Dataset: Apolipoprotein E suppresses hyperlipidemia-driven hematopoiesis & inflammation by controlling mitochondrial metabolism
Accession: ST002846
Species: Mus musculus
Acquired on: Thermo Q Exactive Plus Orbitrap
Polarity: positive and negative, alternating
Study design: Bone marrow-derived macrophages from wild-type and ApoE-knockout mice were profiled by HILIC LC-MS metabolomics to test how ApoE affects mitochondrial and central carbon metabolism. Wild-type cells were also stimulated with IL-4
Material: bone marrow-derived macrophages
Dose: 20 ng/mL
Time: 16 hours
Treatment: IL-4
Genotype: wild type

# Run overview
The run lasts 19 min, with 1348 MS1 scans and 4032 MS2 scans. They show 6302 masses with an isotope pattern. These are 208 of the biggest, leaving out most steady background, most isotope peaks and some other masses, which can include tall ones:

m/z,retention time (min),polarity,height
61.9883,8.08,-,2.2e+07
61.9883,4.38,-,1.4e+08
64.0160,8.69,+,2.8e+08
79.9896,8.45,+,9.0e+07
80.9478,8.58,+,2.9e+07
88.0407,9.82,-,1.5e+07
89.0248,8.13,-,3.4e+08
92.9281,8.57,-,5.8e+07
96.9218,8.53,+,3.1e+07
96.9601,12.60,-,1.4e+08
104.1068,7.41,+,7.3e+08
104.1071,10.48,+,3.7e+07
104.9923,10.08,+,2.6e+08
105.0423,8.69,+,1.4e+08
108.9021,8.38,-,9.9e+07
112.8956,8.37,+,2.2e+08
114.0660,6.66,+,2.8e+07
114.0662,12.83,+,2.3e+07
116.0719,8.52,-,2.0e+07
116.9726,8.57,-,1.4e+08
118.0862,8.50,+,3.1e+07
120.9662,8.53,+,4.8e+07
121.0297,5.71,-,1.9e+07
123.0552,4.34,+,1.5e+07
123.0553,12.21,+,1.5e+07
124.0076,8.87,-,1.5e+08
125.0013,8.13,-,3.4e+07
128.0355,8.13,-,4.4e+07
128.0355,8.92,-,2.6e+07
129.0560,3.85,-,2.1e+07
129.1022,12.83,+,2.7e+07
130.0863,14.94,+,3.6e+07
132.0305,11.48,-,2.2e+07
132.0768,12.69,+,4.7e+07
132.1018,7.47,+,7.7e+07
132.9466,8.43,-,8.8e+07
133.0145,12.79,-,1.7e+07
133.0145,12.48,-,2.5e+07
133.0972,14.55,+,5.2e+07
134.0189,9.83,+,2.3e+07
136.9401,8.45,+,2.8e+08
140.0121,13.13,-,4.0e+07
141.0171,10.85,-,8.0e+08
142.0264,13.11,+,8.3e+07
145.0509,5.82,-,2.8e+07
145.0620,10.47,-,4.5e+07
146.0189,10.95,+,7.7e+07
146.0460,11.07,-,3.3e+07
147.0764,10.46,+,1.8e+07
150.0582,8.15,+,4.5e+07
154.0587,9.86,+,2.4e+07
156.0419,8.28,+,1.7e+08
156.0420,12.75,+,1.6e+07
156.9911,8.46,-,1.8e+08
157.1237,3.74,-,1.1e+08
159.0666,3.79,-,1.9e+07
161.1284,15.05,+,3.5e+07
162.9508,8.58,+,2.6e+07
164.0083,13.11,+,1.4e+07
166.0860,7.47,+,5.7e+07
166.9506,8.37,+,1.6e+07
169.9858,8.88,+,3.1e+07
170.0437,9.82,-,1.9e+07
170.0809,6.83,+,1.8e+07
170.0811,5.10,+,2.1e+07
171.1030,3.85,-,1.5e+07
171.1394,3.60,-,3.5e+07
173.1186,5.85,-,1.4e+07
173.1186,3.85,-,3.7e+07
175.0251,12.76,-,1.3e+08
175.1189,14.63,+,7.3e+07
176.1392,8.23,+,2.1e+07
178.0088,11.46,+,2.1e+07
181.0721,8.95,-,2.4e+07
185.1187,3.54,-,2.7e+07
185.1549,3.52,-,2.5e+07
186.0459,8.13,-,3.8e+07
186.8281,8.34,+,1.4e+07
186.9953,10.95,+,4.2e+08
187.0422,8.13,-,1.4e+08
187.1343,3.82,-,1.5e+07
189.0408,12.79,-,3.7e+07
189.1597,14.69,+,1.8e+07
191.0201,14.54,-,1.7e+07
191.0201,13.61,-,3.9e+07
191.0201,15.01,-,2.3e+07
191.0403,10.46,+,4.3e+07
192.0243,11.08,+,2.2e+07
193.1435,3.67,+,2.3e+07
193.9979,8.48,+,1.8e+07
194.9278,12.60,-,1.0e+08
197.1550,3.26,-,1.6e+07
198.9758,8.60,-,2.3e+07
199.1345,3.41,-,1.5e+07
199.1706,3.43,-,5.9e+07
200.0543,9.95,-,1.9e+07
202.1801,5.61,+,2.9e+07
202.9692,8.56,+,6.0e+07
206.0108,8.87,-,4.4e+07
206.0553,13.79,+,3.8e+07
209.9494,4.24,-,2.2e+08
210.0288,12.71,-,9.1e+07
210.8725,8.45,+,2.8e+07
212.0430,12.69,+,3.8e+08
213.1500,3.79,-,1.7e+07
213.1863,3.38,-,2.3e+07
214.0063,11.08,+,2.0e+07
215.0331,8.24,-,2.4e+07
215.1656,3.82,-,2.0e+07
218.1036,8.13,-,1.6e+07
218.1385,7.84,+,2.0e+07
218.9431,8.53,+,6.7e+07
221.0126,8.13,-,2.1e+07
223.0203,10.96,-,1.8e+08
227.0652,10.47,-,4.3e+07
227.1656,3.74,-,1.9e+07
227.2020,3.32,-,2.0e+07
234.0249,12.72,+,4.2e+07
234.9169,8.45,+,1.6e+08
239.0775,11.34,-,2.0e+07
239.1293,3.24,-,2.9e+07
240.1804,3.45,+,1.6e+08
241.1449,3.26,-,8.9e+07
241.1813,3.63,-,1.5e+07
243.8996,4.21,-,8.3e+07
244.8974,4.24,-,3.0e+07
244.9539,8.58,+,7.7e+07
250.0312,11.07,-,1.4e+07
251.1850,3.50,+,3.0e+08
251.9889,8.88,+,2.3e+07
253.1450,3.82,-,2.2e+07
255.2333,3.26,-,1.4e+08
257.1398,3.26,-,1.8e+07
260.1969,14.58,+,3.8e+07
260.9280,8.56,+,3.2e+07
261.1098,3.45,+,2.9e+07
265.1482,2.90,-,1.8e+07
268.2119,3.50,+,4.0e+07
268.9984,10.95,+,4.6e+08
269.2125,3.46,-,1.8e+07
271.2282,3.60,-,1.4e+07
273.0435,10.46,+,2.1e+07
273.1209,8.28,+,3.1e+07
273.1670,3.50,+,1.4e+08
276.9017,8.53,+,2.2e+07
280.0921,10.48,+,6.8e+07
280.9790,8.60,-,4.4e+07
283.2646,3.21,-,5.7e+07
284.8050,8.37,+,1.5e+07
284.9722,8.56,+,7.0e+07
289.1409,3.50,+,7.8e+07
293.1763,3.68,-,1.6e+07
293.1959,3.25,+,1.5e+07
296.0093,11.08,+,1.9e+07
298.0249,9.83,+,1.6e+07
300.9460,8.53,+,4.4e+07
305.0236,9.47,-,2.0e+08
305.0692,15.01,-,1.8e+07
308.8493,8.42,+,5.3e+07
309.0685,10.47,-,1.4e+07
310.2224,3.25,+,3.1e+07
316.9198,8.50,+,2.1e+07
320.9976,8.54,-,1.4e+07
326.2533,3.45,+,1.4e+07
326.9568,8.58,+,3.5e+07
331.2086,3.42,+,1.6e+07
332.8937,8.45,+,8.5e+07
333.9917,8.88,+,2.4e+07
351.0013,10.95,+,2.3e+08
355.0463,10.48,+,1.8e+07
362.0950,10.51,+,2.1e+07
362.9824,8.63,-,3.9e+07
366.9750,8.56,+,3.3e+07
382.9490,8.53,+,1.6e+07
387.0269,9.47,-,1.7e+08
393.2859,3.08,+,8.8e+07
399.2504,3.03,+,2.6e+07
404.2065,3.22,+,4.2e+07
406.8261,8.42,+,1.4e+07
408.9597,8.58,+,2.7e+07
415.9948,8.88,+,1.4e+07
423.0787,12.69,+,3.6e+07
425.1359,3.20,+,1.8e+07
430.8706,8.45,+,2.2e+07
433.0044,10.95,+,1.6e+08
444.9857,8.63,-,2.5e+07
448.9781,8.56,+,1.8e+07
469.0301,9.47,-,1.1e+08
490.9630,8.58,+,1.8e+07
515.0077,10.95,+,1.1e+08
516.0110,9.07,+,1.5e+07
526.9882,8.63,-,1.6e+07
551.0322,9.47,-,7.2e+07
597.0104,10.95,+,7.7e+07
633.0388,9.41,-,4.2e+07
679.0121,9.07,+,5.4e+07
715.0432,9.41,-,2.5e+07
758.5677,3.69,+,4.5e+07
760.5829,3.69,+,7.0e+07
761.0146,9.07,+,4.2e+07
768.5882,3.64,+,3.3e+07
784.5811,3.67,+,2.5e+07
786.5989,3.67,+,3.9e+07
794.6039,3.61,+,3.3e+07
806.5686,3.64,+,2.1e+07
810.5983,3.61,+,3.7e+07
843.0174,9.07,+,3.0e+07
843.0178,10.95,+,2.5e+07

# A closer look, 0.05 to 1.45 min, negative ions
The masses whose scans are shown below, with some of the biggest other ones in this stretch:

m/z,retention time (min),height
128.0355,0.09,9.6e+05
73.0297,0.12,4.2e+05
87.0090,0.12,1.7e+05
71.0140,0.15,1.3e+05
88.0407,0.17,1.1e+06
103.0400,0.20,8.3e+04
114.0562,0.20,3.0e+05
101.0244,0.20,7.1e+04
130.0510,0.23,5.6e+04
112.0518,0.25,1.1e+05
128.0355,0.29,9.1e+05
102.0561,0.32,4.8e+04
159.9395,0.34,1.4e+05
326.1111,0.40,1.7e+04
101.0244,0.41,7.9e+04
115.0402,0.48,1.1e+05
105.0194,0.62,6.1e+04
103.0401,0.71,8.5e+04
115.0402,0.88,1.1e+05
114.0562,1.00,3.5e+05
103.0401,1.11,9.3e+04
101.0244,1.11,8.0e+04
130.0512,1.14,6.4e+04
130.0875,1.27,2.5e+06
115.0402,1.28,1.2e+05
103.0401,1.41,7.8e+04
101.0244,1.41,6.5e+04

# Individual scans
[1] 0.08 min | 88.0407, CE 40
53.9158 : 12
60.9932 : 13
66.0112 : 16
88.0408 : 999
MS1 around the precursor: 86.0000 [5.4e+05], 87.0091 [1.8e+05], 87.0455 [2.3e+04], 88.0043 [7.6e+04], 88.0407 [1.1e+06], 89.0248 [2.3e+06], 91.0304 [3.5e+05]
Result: Ion formula probably C3H6NO2-.

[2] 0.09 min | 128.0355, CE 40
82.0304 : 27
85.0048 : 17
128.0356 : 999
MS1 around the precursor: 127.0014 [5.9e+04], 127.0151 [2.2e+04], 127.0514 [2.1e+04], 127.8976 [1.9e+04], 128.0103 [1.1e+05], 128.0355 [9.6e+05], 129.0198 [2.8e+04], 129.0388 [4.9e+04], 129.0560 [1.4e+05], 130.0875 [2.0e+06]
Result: The ion is C5H6NO3-. This scan alone may not settle the call. Estimated probability 0.92.
Assigned peaks:
  82.0304 C4H4NO-
  128.0356 C5H6NO3- precursor

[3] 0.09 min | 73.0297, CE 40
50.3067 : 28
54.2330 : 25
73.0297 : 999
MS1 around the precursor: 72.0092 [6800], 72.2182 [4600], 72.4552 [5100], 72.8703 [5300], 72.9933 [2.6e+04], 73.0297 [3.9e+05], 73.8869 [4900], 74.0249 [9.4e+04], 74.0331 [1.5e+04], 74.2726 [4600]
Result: The ion is C3H5O2-. Possibly formed in the source.

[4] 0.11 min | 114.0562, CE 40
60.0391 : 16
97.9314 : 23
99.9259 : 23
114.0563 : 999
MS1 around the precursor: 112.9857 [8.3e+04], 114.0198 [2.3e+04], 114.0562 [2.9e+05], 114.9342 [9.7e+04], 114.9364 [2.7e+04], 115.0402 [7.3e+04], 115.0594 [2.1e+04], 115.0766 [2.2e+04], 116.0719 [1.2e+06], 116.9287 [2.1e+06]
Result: The ion is C5H8NO2-.

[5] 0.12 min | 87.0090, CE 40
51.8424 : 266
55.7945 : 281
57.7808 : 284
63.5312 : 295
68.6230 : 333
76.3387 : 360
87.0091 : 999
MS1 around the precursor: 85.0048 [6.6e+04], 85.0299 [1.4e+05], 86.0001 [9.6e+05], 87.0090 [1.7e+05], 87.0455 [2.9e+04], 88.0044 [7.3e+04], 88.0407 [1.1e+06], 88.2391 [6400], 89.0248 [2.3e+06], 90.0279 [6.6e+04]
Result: Ion formula probably C3H3O3-. This ion alone may not settle the call. Some main peaks are unassigned, so the spectrum may be mixed.

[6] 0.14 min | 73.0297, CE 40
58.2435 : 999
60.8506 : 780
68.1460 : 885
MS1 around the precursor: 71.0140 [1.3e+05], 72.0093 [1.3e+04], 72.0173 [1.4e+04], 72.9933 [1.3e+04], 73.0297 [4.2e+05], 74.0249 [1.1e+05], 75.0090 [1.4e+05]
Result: The ion is C3H5O2-. This scan alone may not settle the call. Some main peaks are unassigned, so the spectrum may be mixed.

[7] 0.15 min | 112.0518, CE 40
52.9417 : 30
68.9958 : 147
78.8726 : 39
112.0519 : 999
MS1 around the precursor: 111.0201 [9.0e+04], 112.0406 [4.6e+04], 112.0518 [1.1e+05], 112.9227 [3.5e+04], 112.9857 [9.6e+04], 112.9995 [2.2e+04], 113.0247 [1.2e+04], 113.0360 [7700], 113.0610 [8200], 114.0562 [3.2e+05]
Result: Ion formula probably C4H6N3O-. This scan alone may not settle the call.

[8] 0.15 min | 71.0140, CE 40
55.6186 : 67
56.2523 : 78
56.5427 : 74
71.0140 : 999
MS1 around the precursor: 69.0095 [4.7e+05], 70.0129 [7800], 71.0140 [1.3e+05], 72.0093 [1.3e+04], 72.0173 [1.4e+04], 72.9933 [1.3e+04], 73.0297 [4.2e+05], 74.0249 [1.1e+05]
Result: The ion is C3H3O2-. Possibly formed in the source.

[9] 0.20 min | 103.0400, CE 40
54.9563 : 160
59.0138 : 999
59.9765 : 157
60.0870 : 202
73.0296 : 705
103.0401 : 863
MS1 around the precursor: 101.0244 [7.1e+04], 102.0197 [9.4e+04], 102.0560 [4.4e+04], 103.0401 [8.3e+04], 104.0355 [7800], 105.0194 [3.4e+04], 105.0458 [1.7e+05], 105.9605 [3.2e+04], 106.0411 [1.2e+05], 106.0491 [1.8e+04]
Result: The ion is C4H7O3-. Estimated probability 0.99.
Assigned peaks:
  59.0138 C2H3O2-
  73.0296 C3H5O2-
  103.0401 C4H7O3- precursor

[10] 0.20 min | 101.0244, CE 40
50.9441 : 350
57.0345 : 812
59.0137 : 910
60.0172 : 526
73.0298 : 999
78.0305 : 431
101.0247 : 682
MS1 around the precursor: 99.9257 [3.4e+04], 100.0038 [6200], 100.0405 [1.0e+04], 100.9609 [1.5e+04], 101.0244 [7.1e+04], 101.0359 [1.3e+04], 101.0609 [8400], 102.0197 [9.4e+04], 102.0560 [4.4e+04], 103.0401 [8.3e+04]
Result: The ion is C4H5O3-. Estimated probability 1.00.
Assigned peaks:
  57.0345 C3H5O-
  59.0137 C2H3O2-
  73.0298 C3H5O2-
  101.0247 C4H5O3- precursor

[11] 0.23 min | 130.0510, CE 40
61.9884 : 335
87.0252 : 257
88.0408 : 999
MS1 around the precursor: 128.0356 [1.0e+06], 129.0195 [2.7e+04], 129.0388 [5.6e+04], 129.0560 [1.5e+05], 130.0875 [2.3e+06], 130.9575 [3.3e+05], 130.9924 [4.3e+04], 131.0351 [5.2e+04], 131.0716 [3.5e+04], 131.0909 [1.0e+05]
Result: The ion is C5H8NO3-. Estimated probability 1.00.
Assigned peaks:
  88.0408 C3H6NO2-

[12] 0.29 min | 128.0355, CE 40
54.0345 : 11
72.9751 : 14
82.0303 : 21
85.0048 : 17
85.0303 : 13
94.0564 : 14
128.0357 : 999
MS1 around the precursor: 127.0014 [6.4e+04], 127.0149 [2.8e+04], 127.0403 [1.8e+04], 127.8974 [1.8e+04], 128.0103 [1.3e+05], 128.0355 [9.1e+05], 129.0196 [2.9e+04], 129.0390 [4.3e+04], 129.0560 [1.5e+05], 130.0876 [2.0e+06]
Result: The ion is C5H6NO3-. Estimated probability 0.99.
Assigned peaks:
  54.0345 C3H4N-
  82.0303 C4H4NO-
  85.0303 C4H5O2-
  128.0357 C5H6NO3- precursor

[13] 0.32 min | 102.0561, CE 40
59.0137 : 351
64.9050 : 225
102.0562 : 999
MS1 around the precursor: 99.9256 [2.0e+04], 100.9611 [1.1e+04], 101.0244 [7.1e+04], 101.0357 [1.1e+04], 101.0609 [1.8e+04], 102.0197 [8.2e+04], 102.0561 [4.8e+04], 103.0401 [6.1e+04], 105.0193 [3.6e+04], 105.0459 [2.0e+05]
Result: The ion is C4H8NO2-. Estimated probability 0.99.
Assigned peaks:
  59.0137 C2H3O2-
  102.0562 C4H8NO2- precursor

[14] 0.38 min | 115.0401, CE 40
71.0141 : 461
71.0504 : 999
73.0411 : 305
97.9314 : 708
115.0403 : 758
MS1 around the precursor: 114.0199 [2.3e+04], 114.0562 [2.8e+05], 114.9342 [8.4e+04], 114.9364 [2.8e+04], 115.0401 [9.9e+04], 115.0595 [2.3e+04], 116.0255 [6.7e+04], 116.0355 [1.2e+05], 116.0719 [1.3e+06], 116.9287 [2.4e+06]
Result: C5H7O3-; most likely C5H8O3 as [M-H]-. No structure assigned. Estimated probability 0.96.
Assigned peaks:
  71.0141 C3H3O2-
  71.0504 C4H7O-
  115.0403 C5H7O3- precursor
Ranked candidates for C5H8O3 [M-H]-:
  Levulinic acid, CC(=O)CCC(=O)O (32%)
  2-Oxopentanoic acid, CCCC(=O)C(=O)O (3%)
  none of these (65%)

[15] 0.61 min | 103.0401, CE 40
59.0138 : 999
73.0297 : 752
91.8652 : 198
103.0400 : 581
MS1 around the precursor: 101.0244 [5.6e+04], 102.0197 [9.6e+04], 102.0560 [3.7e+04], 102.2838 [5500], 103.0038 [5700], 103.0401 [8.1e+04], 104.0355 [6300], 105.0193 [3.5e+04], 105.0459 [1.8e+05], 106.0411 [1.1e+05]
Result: The ion is C4H7O3-. Estimated probability 0.99.
Assigned peaks:
  59.0138 C2H3O2-
  73.0297 C3H5O2-
  103.0400 C4H7O3- precursor

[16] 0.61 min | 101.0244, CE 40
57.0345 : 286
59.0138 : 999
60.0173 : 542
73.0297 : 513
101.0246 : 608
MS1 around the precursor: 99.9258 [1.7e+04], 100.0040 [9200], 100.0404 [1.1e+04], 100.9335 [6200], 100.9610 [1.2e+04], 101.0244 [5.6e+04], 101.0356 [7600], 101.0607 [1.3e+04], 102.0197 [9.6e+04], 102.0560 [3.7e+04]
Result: The ion is C4H5O3-. Estimated probability 1.00.
Assigned peaks:
  57.0345 C3H5O-
  59.0138 C2H3O2-
  73.0297 C3H5O2-
  101.0246 C4H5O3- precursor

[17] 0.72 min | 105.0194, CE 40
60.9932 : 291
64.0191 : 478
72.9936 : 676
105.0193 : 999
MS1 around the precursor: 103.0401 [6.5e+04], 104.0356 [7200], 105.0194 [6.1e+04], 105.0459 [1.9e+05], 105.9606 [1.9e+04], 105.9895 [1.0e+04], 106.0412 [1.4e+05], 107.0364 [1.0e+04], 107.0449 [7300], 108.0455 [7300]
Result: The ion is C3H5O4-. Estimated probability 0.99.
Assigned peaks:
  60.9932 CHO3-
  72.9936 C2HO3-
  105.0193 C3H5O4- precursor

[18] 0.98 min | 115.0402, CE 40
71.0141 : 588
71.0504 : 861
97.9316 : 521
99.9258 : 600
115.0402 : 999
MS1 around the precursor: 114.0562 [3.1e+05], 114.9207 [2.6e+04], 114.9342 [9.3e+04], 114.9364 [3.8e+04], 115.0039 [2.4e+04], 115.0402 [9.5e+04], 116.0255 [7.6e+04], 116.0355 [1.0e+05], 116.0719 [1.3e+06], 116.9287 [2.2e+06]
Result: C5H7O3-; most likely C5H8O3 as [M-H]-. No structure assigned. Estimated probability 0.98.
Assigned peaks:
  71.0141 C3H3O2-
  71.0504 C4H7O-
  115.0402 C5H7O3- precursor

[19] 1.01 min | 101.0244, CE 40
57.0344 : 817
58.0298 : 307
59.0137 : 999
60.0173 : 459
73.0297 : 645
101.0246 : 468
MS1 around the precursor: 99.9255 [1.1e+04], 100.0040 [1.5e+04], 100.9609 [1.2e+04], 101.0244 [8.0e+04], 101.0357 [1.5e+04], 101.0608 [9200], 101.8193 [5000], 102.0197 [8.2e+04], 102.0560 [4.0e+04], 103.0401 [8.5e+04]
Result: The ion is C4H5O3-. Estimated probability 1.00.
Assigned peaks:
  57.0344 C3H5O-
  59.0137 C2H3O2-
  73.0297 C3H5O2-
  101.0246 C4H5O3- precursor

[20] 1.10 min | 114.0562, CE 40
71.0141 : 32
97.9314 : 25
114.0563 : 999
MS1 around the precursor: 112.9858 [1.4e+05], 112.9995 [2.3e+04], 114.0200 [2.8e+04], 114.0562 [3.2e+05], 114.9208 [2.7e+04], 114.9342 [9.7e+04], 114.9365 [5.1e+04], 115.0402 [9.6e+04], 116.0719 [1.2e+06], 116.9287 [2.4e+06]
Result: C5H8NO2-; most likely C5H9NO2 as [M-H]-. No structure assigned. Estimated probability 0.98.
Assigned peaks:
  71.0141 C3H3O2-
  114.0563 C5H8NO2- precursor
Ranked candidates for C5H9NO2 [M-H]-:
  1-methylazetidine-2-carboxylic acid, CN1CCC1C(=O)O (10%)
  2-(ethenylamino)propanoic acid, C=CNC(C)C(=O)O (6%)
  3-aminocyclobutane-1-carboxylic acid, NC1CC(C(=O)O)C1 (5%)
  2-aminocyclobutane-1-carboxylic acid, NC1CCC1C(=O)O (5%)
  4-methylazetidine-2-carboxylic acid, CC1CC(C(=O)O)N1 (5%)
  none of these (69%)

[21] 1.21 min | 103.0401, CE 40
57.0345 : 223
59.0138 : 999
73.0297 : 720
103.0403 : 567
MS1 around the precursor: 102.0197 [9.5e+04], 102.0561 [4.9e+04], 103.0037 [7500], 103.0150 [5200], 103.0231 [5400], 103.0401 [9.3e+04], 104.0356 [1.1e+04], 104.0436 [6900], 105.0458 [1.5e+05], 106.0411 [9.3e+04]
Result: The ion is C4H7O3-. Estimated probability 1.00. Class: Organooxygen compounds.
Assigned peaks:
  57.0345 C3H5O-
  59.0138 C2H3O2-
  73.0297 C3H5O2-
  103.0403 C4H7O3- precursor

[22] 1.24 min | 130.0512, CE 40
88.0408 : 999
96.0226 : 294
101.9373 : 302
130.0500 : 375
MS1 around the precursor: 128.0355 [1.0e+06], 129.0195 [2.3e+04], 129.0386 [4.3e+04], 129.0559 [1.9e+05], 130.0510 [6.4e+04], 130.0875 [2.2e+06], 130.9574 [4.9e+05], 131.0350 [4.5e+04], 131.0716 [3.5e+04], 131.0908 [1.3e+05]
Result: The ion is C5H8NO3-. Estimated probability 0.99.
Assigned peaks:
  88.0408 C3H6NO2-
  96.0226 C5H4O2-•
  130.0500 C5H8NO3- precursor

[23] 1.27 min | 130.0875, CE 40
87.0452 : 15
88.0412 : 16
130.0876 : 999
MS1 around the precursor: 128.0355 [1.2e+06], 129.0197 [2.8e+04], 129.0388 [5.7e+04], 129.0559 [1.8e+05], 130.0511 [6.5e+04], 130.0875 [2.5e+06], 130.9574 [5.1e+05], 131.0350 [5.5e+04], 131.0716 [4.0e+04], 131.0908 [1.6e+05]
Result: C6H12NO2-; most likely C6H13NO2 as [M-H]-. No structure assigned. Estimated probability 0.99. Class: Carboxylic acids and derivatives.
Assigned peaks:
  87.0452 C4H7O2-
  88.0412 C3H6NO2-
  130.0876 C6H12NO2- precursor

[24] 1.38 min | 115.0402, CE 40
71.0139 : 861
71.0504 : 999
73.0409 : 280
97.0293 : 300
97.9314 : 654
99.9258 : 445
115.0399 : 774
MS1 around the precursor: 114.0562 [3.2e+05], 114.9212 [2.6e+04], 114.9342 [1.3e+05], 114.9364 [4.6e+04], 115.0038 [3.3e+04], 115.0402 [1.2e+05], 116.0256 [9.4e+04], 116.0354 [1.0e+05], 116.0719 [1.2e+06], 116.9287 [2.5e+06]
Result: C5H7O3-; most likely C5H8O3 as [M-H]-. No structure assigned. Estimated probability 0.97.
Assigned peaks:
  71.0139 C3H3O2-
  71.0504 C4H7O-
  97.0293 C5H5O2-
  115.0399 C5H7O3- precursor
Ranked candidates for C5H8O3 [M-H]-:
  Levulinic acid, CC(=O)CCC(=O)O (32%)
  2-Oxopentanoic acid, CCCC(=O)C(=O)O (3%)
  none of these (65%)

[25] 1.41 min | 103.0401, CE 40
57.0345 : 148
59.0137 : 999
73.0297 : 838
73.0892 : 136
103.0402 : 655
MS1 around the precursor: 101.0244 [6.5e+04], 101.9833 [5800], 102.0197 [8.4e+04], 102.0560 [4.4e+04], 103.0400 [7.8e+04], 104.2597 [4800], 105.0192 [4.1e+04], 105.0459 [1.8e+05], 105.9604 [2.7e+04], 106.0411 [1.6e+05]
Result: The ion is C4H7O3-. Estimated probability 1.00. Class: Organooxygen compounds.
Assigned peaks:
  57.0345 C3H5O-
  59.0137 C2H3O2-
  73.0297 C3H5O2-
  103.0402 C4H7O3- precursor

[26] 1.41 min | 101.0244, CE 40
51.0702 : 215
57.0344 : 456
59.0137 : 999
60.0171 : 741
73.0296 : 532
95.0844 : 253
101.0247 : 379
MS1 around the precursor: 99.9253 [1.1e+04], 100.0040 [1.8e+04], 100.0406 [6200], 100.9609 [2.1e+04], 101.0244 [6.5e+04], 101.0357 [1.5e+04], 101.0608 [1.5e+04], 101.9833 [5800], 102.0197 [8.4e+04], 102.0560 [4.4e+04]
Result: The ion is C4H5O3-. Estimated probability 1.00.
Assigned peaks:
  57.0344 C3H5O-
  59.0137 C2H3O2-
  73.0296 C3H5O2-
  101.0247 C4H5O3- precursor

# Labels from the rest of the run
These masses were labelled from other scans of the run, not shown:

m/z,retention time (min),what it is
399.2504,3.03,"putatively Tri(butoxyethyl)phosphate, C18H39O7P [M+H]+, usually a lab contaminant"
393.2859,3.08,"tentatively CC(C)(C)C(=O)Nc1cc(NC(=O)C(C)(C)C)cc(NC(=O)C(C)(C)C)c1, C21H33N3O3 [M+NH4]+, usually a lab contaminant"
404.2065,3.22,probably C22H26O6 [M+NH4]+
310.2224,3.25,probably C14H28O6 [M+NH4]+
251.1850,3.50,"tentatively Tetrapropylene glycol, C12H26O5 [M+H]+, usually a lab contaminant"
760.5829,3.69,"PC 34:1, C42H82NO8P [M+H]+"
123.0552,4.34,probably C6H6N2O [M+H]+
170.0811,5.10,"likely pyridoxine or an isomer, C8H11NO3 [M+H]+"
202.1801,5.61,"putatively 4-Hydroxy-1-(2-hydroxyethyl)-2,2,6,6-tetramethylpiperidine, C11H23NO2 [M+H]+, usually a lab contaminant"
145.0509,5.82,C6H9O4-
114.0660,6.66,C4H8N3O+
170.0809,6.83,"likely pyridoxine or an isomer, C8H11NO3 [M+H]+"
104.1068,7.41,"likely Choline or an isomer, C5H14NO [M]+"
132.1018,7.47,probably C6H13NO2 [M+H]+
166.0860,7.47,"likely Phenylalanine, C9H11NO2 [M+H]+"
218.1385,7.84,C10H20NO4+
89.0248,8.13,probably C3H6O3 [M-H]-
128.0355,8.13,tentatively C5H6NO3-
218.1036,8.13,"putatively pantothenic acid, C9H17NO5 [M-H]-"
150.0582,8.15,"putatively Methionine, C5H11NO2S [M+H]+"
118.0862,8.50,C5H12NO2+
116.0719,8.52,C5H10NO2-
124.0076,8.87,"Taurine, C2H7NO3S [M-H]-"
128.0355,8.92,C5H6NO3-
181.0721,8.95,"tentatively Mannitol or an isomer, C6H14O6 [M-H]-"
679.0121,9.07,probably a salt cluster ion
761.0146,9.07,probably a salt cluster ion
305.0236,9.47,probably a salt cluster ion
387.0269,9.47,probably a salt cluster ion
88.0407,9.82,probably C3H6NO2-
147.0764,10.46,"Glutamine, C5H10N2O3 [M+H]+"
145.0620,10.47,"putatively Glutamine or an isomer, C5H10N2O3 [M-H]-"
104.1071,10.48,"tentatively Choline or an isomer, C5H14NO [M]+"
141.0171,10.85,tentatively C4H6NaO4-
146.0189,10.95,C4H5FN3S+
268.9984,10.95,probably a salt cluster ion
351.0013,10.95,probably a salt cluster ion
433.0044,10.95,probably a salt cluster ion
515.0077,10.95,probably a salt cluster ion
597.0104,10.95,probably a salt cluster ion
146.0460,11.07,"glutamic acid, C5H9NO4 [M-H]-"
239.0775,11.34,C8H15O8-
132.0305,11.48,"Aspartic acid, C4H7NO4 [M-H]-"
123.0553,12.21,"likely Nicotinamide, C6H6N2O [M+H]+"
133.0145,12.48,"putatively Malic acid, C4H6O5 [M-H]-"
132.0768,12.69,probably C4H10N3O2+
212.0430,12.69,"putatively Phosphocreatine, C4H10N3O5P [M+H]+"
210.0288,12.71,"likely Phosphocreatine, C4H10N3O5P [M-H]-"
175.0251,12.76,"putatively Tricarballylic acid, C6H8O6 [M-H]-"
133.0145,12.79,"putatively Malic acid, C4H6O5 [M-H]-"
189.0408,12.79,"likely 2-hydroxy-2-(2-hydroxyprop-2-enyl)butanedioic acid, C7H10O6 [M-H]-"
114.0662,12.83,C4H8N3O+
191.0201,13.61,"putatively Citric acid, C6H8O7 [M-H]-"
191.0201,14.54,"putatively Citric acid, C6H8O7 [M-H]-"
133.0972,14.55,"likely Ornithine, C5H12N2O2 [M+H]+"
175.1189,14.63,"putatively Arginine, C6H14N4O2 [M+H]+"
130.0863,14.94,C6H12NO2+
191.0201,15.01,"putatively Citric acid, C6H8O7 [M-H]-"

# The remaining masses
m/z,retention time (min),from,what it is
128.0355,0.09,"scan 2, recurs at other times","probably C5H6NO3- (perhaps background, or a peak's tail)"
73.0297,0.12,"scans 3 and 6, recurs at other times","probably C3H5O2- (perhaps background, or a peak's tail)"
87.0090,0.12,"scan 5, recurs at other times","tentatively C3H3O3- (the spectrum may be mixed) (perhaps background, or a peak's tail)"
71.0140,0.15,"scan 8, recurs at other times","probably C3H3O2- (perhaps background, or a peak's tail)"
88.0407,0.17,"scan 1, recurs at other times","tentatively C3H6NO2- (perhaps background, or a peak's tail)"
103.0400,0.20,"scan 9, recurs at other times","C4H7O3- (perhaps background, or a peak's tail)"
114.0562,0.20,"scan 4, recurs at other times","probably C5H8NO2- (perhaps background, or a peak's tail)"
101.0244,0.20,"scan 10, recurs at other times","C4H5O3- (perhaps background, or a peak's tail)"
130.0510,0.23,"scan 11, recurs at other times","C5H8NO3- (perhaps background, or a peak's tail)"
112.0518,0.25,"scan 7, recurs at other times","tentatively C4H6N3O- (perhaps background, or a peak's tail)"
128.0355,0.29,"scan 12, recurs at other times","C5H6NO3- (perhaps background, or a peak's tail)"
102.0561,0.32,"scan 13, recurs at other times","C4H8NO2- (perhaps background, or a peak's tail)"
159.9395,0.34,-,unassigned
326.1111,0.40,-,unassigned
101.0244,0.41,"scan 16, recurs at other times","C4H5O3- (perhaps background, or a peak's tail)"
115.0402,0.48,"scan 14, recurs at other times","probably C5H8O3 [M-H]- (perhaps background, or a peak's tail)"
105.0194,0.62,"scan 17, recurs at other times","C3H5O4- (perhaps background, or a peak's tail)"
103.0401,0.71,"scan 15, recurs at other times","C4H7O3- (perhaps background, or a peak's tail)"
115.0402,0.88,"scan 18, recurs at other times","probably C5H8O3 [M-H]- (perhaps background, or a peak's tail)"
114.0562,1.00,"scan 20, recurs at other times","probably C5H9NO2 [M-H]- (perhaps background, or a peak's tail)"
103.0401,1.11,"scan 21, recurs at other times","C4H7O3- (perhaps background, or a peak's tail)"
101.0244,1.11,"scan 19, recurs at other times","C4H5O3- (perhaps background, or a peak's tail)"
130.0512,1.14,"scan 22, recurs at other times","C5H8NO3- (perhaps background, or a peak's tail)"
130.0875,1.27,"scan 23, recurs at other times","probably C6H13NO2 [M-H]- (perhaps background, or a peak's tail)"
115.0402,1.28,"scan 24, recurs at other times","probably C5H8O3 [M-H]- (perhaps background, or a peak's tail)"
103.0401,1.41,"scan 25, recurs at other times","C4H7O3- (perhaps background, or a peak's tail)"
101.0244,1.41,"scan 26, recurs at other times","C4H5O3- (perhaps background, or a peak's tail)"
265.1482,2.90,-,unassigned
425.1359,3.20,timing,probably [M+K]+ of the molecule that gives 404.2065 (C22H26O6)
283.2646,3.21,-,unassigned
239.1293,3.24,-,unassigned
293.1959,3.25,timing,probably [M+H]+ of the molecule that gives 310.2224 (C14H28O6)
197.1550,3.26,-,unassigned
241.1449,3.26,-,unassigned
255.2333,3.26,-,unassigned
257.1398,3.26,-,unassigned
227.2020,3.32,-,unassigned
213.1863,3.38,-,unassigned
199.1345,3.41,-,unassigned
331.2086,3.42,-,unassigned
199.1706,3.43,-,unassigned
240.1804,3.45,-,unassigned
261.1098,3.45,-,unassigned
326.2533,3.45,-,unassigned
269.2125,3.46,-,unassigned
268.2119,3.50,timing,"probably [M+NH4]+ of the molecule that gives 251.1850 (tentatively Tetrapropylene glycol), usually a lab contaminant"
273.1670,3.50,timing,"probably [M+Na]+ of the molecule that gives 251.1850 (tentatively Tetrapropylene glycol), usually a lab contaminant"
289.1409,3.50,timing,"probably [M+K]+ of the molecule that gives 251.1850 (tentatively Tetrapropylene glycol), usually a lab contaminant"
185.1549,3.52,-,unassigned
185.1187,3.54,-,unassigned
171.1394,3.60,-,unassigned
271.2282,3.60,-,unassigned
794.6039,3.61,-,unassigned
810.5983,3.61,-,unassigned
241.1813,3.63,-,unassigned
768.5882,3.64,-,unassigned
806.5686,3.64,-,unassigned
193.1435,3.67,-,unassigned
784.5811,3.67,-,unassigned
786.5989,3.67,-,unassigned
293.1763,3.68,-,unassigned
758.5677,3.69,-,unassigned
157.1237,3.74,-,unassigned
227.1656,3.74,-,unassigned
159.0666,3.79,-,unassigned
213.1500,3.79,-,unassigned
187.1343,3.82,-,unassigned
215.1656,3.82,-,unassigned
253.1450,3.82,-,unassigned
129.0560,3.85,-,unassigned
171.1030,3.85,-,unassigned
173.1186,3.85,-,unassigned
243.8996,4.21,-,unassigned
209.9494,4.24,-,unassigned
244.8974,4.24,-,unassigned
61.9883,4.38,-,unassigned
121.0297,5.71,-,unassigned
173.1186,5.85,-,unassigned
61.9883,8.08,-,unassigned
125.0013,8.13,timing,probably [M+Cl]- of the molecule that gives 89.0248 (C3H6O3)
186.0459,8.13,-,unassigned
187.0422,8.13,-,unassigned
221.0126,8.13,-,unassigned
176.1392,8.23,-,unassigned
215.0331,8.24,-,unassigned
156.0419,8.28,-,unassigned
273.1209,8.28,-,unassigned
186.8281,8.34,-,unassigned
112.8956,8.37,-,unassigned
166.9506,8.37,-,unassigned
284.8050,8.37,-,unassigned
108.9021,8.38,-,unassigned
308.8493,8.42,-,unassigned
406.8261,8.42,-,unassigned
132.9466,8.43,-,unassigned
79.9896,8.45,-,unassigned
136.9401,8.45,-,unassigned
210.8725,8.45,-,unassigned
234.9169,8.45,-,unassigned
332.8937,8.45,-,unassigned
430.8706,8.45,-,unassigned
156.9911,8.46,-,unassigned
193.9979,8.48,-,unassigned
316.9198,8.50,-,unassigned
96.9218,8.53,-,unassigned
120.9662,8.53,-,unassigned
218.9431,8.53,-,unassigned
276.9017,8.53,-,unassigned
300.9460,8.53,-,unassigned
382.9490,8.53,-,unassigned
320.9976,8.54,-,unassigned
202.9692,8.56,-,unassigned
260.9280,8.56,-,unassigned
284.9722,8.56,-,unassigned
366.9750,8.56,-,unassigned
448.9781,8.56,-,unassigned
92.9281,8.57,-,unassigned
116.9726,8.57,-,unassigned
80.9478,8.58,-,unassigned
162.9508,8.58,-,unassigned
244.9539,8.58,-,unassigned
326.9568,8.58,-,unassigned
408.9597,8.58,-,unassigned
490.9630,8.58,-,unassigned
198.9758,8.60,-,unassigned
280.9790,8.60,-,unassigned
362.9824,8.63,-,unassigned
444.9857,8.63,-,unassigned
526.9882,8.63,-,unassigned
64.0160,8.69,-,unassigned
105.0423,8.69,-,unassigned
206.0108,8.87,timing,probably [M-H+CH3COONa]- of the molecule that gives 124.0076 (Taurine)
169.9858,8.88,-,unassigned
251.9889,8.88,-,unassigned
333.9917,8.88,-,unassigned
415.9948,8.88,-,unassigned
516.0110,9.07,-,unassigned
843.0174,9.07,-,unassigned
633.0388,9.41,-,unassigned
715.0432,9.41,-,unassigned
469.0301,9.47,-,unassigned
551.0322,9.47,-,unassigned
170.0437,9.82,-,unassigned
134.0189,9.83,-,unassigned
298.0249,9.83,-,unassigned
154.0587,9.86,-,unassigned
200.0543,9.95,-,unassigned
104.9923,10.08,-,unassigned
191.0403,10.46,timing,probably [M+2Na-H]+ of the molecule that gives 147.0764 (Glutamine)
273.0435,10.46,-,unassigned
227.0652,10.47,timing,probably [M-H+CH3COONa]- of the molecule that gives 145.0620 (putatively Glutamine or an isomer)
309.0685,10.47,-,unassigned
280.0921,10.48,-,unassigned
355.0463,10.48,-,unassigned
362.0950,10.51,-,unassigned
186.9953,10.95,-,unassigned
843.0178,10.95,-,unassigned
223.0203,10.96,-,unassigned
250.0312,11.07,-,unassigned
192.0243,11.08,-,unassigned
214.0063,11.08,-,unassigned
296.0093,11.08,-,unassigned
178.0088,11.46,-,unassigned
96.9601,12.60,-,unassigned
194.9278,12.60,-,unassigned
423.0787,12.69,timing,probably [2M+H]+ of the molecule that gives 212.0430 (putatively Phosphocreatine)
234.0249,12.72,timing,probably [M+Na]+ of the molecule that gives 212.0430 (putatively Phosphocreatine)
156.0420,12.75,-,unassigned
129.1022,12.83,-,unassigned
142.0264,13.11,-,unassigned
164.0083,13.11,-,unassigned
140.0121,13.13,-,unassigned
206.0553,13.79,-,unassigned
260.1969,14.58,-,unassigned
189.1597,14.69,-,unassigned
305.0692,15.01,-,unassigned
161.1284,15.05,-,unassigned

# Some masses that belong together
- At 3.22 min, 2 masses probably come from one molecule, C22H26O6: 404.2065 [M+NH4]+ and 425.1359 [M+K]+.
- At 3.25 min, 2 masses probably come from one molecule, C14H28O6: 310.2224 [M+NH4]+ and 293.1959 [M+H]+.
- At 3.50 min, 4 masses probably come from one molecule, tentatively Tetrapropylene glycol (C12H26O5), usually a lab contaminant: 251.1850 [M+H]+, 273.1670 [M+Na]+, 268.2119 [M+NH4]+ and 289.1409 [M+K]+.
- At 8.13 min, 2 masses probably come from one molecule, C3H6O3: 89.0248 [M-H]- and 125.0013 [M+Cl]-.
- At 8.87 min, 2 masses probably come from one molecule, Taurine (C2H7NO3S): 124.0076 [M-H]- and 206.0108 [M-H+CH3COONa]-.
- At 10.46 min, 2 masses probably come from one molecule, Glutamine (C5H10N2O3): 147.0764 [M+H]+ and 191.0403 [M+2Na-H]+.
- At 10.47 min, 2 masses probably come from one molecule, putatively Glutamine or an isomer (C5H10N2O3): 145.0620 [M-H]- and 227.0652 [M-H+CH3COONa]-.
- At 12.69 min, 3 masses probably come from one molecule, putatively Phosphocreatine (C4H10N3O5P): 212.0430 [M+H]+, 234.0249 [M+Na]+ and 423.0787 [2M+H]+.